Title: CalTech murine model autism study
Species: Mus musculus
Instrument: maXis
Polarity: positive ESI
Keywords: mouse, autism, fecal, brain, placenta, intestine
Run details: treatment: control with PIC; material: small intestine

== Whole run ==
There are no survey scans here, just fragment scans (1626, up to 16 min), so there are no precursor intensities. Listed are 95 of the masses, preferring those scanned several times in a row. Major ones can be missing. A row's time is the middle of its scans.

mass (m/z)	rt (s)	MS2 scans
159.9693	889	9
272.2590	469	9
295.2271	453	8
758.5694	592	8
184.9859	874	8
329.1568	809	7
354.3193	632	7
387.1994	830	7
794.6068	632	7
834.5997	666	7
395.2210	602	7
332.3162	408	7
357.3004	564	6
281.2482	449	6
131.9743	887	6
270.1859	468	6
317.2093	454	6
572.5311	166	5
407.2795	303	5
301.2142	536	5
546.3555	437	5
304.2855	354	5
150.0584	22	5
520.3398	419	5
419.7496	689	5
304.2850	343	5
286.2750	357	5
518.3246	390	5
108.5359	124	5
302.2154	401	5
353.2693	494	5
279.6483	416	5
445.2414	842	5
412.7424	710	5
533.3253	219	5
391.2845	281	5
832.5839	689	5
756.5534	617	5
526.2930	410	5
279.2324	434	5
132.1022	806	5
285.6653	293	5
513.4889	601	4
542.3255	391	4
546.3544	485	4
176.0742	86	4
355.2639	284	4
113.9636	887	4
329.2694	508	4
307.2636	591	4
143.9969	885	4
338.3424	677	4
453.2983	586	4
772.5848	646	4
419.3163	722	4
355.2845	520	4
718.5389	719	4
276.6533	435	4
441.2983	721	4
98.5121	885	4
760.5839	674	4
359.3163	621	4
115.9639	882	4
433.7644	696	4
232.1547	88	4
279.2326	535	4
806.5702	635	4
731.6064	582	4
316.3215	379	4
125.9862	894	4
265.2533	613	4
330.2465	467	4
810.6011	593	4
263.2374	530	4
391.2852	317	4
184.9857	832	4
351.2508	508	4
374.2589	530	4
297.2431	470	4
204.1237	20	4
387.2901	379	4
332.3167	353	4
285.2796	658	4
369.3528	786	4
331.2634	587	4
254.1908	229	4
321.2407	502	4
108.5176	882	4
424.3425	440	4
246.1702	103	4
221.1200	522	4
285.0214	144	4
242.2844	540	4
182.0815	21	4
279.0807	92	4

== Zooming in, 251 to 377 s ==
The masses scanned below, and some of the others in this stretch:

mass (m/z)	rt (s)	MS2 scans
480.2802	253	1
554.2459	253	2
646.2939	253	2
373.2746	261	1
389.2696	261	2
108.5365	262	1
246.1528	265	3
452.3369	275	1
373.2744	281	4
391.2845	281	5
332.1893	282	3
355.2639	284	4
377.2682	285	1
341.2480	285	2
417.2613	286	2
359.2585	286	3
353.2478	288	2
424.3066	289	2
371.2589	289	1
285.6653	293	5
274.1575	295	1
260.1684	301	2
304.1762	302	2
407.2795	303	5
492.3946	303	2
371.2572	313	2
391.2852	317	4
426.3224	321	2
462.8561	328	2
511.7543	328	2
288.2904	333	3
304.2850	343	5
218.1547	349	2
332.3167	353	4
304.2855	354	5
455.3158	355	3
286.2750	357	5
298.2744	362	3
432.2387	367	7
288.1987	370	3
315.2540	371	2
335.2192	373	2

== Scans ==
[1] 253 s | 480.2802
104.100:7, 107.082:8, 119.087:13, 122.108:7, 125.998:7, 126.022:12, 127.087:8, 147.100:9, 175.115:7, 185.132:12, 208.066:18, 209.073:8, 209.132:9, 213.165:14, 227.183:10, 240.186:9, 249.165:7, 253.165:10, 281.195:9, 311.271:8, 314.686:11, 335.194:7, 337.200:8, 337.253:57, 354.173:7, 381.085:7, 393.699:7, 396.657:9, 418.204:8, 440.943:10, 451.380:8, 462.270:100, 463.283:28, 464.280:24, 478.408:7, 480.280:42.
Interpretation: Tentative composition C26H42NO5S+. This scan alone may not settle the call.

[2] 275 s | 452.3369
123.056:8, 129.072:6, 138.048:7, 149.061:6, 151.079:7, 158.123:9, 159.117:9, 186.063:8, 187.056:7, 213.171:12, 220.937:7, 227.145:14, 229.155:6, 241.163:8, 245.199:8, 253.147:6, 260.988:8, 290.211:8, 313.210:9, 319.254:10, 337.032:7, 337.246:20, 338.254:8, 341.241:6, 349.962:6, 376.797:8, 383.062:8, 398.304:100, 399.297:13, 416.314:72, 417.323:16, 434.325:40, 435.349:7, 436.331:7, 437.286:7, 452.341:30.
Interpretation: Likely formula C26H45NO5 ([M+H]+, ion C26H46NO5+).
Candidates for C26H45NO5 [M+H]+, with the chance of each:
  COC(=O)CCC(C)C1CCC2C3C(O)CC4CC(O)(CN)CCC4(C)C3CC(O)C12C 10%
  CC(CCC(=O)NCCO)C1CCC2C3C(O)C(O)C4CC(O)CCC4(C)C3CCC12C (in silico) 4%
  CC(CCC(=O)OCCN)C1CCC2C3C(O)CC4CC(O)CCC4(C)C3CC(O)C12C 3%
  not listed 83%
Assigned peaks:
  159.117 = C12H15+
  290.211 = C18H28NO2+ (C8H18O3 lost)
  416.314 = C26H42NO3+ (2 H2O lost)
  417.323 = C26H43NO3+•
  434.325 = C26H44NO4+ (H2O lost)
  452.341 = C26H46NO5+ precursor

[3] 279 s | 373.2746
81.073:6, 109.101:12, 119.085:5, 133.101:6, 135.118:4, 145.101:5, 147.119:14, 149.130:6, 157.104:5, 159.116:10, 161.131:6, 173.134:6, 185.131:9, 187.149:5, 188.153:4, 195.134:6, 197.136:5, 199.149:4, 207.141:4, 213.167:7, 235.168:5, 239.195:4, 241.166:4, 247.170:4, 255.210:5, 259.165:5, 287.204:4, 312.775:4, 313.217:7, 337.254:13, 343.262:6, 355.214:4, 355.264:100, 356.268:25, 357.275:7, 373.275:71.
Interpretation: Ion formula C24H37O3+; adduct and structure open. Class: Steroids and steroid derivatives.
Assigned peaks:
  109.101 = C8H13+
  119.085 = C9H11+
  133.101 = C10H13+
  145.101 = C11H13+
  159.116 = C12H15+
  187.149 = C14H19+ (C10H18O3 lost)
  199.149 = C15H19+ (C9H18O3 lost)
  255.210 = C19H27+ (C5H10O3 lost)
  337.254 = C24H33O+ (2 H2O lost)
  343.262 = C23H35O2+ (CH2O lost)
  355.264 = C24H35O2+ (H2O lost)
  373.275 = C24H37O3+ precursor

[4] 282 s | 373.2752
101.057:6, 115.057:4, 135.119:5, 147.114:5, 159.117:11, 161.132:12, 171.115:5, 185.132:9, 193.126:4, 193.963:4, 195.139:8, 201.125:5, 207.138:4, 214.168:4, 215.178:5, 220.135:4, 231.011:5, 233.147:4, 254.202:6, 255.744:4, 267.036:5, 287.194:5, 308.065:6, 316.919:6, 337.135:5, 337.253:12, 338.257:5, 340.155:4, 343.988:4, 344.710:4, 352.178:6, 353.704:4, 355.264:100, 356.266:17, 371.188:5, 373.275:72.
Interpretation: Ion formula C24H37O3+; adduct and structure open. Class: Steroids and steroid derivatives.
Assigned peaks:
  159.117 = C12H15+
  161.132 = C12H17+
  185.132 = C14H17+ (C10H20O3 lost)
  207.138 = C13H19O2+ (C11H18O lost)
  337.253 = C24H33O+ (2 H2O lost)
  355.264 = C24H35O2+ (H2O lost)
  373.275 = C24H37O3+ precursor

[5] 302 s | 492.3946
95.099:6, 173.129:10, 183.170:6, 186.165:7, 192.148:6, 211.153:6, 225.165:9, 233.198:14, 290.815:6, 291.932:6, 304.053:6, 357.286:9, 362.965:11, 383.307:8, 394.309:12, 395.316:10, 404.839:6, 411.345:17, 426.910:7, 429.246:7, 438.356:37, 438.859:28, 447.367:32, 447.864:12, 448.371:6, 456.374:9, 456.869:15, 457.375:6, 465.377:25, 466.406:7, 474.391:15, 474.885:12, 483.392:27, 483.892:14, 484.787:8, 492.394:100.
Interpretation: Neutral losses: 2 H2O to 456.374. Fragments with one fitting formula: 173.129 C8H17N2O2+.

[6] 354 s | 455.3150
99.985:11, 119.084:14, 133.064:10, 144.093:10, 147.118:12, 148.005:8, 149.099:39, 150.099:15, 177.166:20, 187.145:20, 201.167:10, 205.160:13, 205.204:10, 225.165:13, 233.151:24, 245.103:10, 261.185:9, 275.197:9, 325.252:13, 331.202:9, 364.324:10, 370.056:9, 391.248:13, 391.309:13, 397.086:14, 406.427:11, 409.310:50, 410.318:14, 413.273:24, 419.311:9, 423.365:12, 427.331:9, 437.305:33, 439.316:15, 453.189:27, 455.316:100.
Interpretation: Tentative composition C29H43O4+. This scan alone may not settle the call.

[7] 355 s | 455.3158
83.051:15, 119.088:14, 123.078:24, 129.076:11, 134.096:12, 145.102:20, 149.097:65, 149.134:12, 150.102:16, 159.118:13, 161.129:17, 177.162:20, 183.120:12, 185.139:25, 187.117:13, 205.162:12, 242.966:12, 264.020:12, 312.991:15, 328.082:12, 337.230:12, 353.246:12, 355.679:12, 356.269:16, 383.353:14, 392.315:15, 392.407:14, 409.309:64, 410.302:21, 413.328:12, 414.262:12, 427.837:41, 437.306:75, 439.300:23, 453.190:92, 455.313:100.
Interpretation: Ion formula C29H43O4+; adduct and structure open. Some main peaks are unassigned, so the spectrum may be mixed.

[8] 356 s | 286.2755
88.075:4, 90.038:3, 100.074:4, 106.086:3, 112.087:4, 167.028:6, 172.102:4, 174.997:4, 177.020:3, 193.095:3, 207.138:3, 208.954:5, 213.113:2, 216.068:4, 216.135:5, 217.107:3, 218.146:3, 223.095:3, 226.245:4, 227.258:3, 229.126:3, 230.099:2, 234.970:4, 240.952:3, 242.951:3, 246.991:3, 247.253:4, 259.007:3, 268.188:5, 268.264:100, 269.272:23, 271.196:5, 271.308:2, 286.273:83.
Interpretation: Likely formula C17H35NO2 ([M+H]+, ion C17H36NO2+). This scan alone may not settle the call.
Assigned peaks:
  268.264 = C17H34NO+ (H2O lost)
  286.273 = C17H36NO2+ precursor

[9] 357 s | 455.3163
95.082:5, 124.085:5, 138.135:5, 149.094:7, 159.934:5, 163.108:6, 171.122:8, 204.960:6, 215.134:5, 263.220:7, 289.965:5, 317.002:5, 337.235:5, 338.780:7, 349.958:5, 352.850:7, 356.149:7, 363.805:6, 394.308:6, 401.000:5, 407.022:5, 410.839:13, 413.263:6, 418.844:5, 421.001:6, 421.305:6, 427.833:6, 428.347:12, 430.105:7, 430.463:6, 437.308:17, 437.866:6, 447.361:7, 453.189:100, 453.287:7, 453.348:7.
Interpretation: Ion formula C29H43O4+; adduct and structure open. This scan alone may not settle the call. Some main peaks are unassigned, so the spectrum may be mixed.

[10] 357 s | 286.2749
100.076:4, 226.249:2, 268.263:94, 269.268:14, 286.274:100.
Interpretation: Likely formula C17H35NO2 ([M+H]+, ion C17H36NO2+). This scan alone may not settle the call.
Assigned peaks:
  100.076 = C5H10NO+ (C12H26O lost)
  268.263 = C17H34NO+ (H2O lost)
  286.274 = C17H36NO2+ precursor

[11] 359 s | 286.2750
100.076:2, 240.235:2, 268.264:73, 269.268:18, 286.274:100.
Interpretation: Likely formula C17H35NO2 ([M+H]+, ion C17H36NO2+). This scan alone may not settle the call.
Assigned peaks:
  268.264 = C17H34NO+ (H2O lost)
  286.274 = C17H36NO2+ precursor

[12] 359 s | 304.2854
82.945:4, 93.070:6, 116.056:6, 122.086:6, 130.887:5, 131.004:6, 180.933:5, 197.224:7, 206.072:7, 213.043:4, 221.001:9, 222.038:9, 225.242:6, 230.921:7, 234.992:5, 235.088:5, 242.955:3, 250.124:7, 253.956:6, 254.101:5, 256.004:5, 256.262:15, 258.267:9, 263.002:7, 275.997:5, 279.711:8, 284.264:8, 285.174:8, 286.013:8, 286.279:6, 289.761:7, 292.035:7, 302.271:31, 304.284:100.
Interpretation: Tentative composition C17H38NO3+. This scan alone may not settle the call.

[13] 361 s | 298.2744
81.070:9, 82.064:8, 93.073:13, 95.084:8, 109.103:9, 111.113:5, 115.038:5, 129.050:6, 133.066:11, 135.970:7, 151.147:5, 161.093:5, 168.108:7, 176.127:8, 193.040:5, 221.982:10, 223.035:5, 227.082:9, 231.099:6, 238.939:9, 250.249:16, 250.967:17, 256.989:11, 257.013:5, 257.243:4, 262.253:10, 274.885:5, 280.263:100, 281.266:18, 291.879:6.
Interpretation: Likely formula C18H35NO2 ([M+H]+, ion C18H36NO2+).
Assigned peaks:
  81.070 = C6H9+
  82.064 = C5H8N+
  262.253 = C18H32N+ (2 H2O lost)
  280.263 = C18H34NO+ (H2O lost)

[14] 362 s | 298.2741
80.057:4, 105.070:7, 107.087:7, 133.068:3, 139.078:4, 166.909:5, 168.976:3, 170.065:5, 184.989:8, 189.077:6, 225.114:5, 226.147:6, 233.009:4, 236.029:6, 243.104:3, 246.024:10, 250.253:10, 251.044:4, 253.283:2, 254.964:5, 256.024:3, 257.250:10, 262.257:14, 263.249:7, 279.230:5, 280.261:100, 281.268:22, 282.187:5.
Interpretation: Likely formula C18H35NO2 ([M+H]+, ion C18H36NO2+).

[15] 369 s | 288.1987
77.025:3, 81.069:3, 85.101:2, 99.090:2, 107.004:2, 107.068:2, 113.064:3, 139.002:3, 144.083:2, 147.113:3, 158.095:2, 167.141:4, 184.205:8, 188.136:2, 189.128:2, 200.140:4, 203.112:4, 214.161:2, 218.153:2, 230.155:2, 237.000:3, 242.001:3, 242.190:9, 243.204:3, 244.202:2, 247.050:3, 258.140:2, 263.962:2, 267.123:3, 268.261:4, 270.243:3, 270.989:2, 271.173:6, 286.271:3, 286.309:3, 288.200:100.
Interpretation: Tentative composition C15H30NO2S+. This scan alone may not settle the call.

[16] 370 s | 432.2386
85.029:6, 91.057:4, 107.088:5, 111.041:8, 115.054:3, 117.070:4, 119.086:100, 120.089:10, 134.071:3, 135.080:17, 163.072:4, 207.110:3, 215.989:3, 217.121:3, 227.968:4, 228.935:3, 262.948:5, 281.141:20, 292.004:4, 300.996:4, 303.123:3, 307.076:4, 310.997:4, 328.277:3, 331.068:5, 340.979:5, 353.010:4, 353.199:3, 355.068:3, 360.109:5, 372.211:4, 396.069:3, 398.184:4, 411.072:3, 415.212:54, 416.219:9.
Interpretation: Ion formula C24H34NO6+; adduct and structure open.
Assigned peaks:
  85.029 = C4H5O2+
  119.086 = C9H11+
  135.080 = C9H11O+
  281.141 = C18H19NO2+•
  415.212 = C24H31O6+ (NH3 lost)

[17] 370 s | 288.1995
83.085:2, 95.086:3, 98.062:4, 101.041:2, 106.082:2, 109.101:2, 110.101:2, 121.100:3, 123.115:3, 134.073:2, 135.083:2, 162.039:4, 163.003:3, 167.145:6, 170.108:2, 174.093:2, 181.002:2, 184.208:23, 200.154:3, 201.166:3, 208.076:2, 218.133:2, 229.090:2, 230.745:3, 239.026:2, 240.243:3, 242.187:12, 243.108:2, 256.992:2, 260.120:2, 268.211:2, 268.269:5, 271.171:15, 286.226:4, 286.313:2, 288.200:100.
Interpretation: Tentative composition C15H30NO2S+.

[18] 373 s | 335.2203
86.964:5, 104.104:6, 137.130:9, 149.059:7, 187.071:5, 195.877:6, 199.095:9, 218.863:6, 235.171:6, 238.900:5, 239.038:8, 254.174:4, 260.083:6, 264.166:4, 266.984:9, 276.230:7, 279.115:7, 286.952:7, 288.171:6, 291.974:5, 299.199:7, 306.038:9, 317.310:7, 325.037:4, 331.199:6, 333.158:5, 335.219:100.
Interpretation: Tentative composition C18H32NaO4+. This scan alone may not settle the call.

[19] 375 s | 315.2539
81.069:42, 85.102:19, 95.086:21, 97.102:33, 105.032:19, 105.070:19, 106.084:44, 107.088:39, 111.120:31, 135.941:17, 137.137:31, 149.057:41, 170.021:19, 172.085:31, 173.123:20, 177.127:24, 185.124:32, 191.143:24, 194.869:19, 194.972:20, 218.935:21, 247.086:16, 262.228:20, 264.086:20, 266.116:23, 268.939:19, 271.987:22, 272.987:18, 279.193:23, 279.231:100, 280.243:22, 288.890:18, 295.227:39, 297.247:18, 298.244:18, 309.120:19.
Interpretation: Tentative composition C18H35O4+. Some main peaks are unassigned, so the spectrum may be mixed.

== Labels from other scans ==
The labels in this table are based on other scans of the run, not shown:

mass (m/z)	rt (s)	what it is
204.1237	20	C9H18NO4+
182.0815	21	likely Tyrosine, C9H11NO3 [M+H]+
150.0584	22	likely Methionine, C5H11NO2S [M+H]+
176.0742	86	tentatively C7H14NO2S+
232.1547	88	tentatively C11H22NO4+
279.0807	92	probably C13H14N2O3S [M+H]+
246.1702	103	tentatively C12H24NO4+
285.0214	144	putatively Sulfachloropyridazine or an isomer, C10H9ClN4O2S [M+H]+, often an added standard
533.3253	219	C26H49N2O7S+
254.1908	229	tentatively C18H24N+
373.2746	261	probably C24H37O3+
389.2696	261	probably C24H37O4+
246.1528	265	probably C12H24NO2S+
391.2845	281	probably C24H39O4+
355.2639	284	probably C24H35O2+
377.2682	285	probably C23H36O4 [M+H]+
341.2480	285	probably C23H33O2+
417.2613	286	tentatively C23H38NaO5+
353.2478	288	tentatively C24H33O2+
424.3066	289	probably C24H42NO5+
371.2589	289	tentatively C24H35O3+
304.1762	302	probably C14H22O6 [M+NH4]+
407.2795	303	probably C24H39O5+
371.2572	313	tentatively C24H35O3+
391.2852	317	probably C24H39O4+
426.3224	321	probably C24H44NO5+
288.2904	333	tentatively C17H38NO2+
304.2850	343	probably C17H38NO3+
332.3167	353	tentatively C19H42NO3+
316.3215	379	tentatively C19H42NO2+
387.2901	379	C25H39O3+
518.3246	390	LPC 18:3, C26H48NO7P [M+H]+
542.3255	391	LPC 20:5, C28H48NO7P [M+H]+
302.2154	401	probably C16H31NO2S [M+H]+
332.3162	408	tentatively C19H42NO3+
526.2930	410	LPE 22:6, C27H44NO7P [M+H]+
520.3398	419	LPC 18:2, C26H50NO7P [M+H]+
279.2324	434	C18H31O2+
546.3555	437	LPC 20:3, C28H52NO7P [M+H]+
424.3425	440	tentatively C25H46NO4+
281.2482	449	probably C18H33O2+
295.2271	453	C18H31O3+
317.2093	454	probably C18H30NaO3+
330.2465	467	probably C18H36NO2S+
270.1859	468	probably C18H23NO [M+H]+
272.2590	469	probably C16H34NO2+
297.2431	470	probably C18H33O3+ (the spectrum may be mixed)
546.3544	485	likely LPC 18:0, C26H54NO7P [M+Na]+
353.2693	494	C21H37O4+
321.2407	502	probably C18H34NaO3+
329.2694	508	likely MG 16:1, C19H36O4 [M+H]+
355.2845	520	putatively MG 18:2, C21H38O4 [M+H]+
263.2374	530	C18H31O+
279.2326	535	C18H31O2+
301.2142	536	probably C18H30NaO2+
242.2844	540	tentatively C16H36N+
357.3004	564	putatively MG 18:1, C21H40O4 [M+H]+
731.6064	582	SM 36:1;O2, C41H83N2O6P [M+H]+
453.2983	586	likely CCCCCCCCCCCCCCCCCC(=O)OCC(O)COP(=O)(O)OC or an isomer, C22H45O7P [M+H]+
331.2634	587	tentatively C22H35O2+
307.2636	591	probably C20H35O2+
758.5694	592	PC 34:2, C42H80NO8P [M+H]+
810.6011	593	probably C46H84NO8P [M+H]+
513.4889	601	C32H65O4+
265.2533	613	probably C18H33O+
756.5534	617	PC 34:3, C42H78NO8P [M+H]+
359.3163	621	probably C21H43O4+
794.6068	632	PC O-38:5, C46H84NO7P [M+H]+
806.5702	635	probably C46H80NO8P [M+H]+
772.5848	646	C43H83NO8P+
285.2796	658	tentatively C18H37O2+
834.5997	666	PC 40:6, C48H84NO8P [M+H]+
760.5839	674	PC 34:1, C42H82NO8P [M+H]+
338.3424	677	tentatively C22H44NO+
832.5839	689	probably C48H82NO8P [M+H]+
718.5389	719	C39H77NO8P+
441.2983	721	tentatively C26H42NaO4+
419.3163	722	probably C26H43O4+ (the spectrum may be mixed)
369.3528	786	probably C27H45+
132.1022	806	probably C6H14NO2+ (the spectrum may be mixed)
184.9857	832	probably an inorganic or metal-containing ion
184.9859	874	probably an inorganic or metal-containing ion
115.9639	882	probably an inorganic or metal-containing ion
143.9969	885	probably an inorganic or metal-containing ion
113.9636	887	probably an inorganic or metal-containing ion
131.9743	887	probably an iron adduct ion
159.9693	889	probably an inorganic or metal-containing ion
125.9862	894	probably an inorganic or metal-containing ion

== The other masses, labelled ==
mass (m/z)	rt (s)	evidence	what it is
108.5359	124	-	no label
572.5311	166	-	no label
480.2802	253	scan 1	tentatively C26H42NO5S+
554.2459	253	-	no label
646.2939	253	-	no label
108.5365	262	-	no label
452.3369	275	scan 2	probably C26H45NO5 [M+H]+
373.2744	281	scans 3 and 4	C24H37O3+
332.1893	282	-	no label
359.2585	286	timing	probably [M+H-H2O]+ of the molecule that gives 377.2682 (C23H36O4)
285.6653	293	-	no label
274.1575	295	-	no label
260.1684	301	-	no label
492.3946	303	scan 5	no label
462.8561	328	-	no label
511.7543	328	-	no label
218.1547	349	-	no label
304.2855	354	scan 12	tentatively C17H38NO3+
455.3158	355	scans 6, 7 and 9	tentatively C29H43O4+
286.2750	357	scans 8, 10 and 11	probably C17H35NO2 [M+H]+
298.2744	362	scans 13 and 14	probably C18H35NO2 [M+H]+
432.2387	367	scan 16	C24H34NO6+
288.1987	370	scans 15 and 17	tentatively C15H30NO2S+
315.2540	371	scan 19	tentatively C18H35O4+ (the spectrum may be mixed)
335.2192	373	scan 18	tentatively C18H32NaO4+
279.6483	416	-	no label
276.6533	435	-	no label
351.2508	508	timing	probably [M+Na]+ of the molecule that gives 329.2694 (likely MG 16:1)
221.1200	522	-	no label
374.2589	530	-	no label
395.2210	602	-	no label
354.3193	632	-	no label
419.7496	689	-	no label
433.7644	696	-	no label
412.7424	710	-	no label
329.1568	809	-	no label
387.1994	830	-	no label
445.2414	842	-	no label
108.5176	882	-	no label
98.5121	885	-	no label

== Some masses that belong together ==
- At 285 s, 2 masses probably come from one molecule, C23H36O4: 377.2682 [M+H]+ and 359.2585 [M+H-H2O]+.
- At 508 s, 2 masses probably come from one molecule, likely MG 16:1 (C19H36O4): 329.2694 [M+H]+ and 351.2508 [M+Na]+.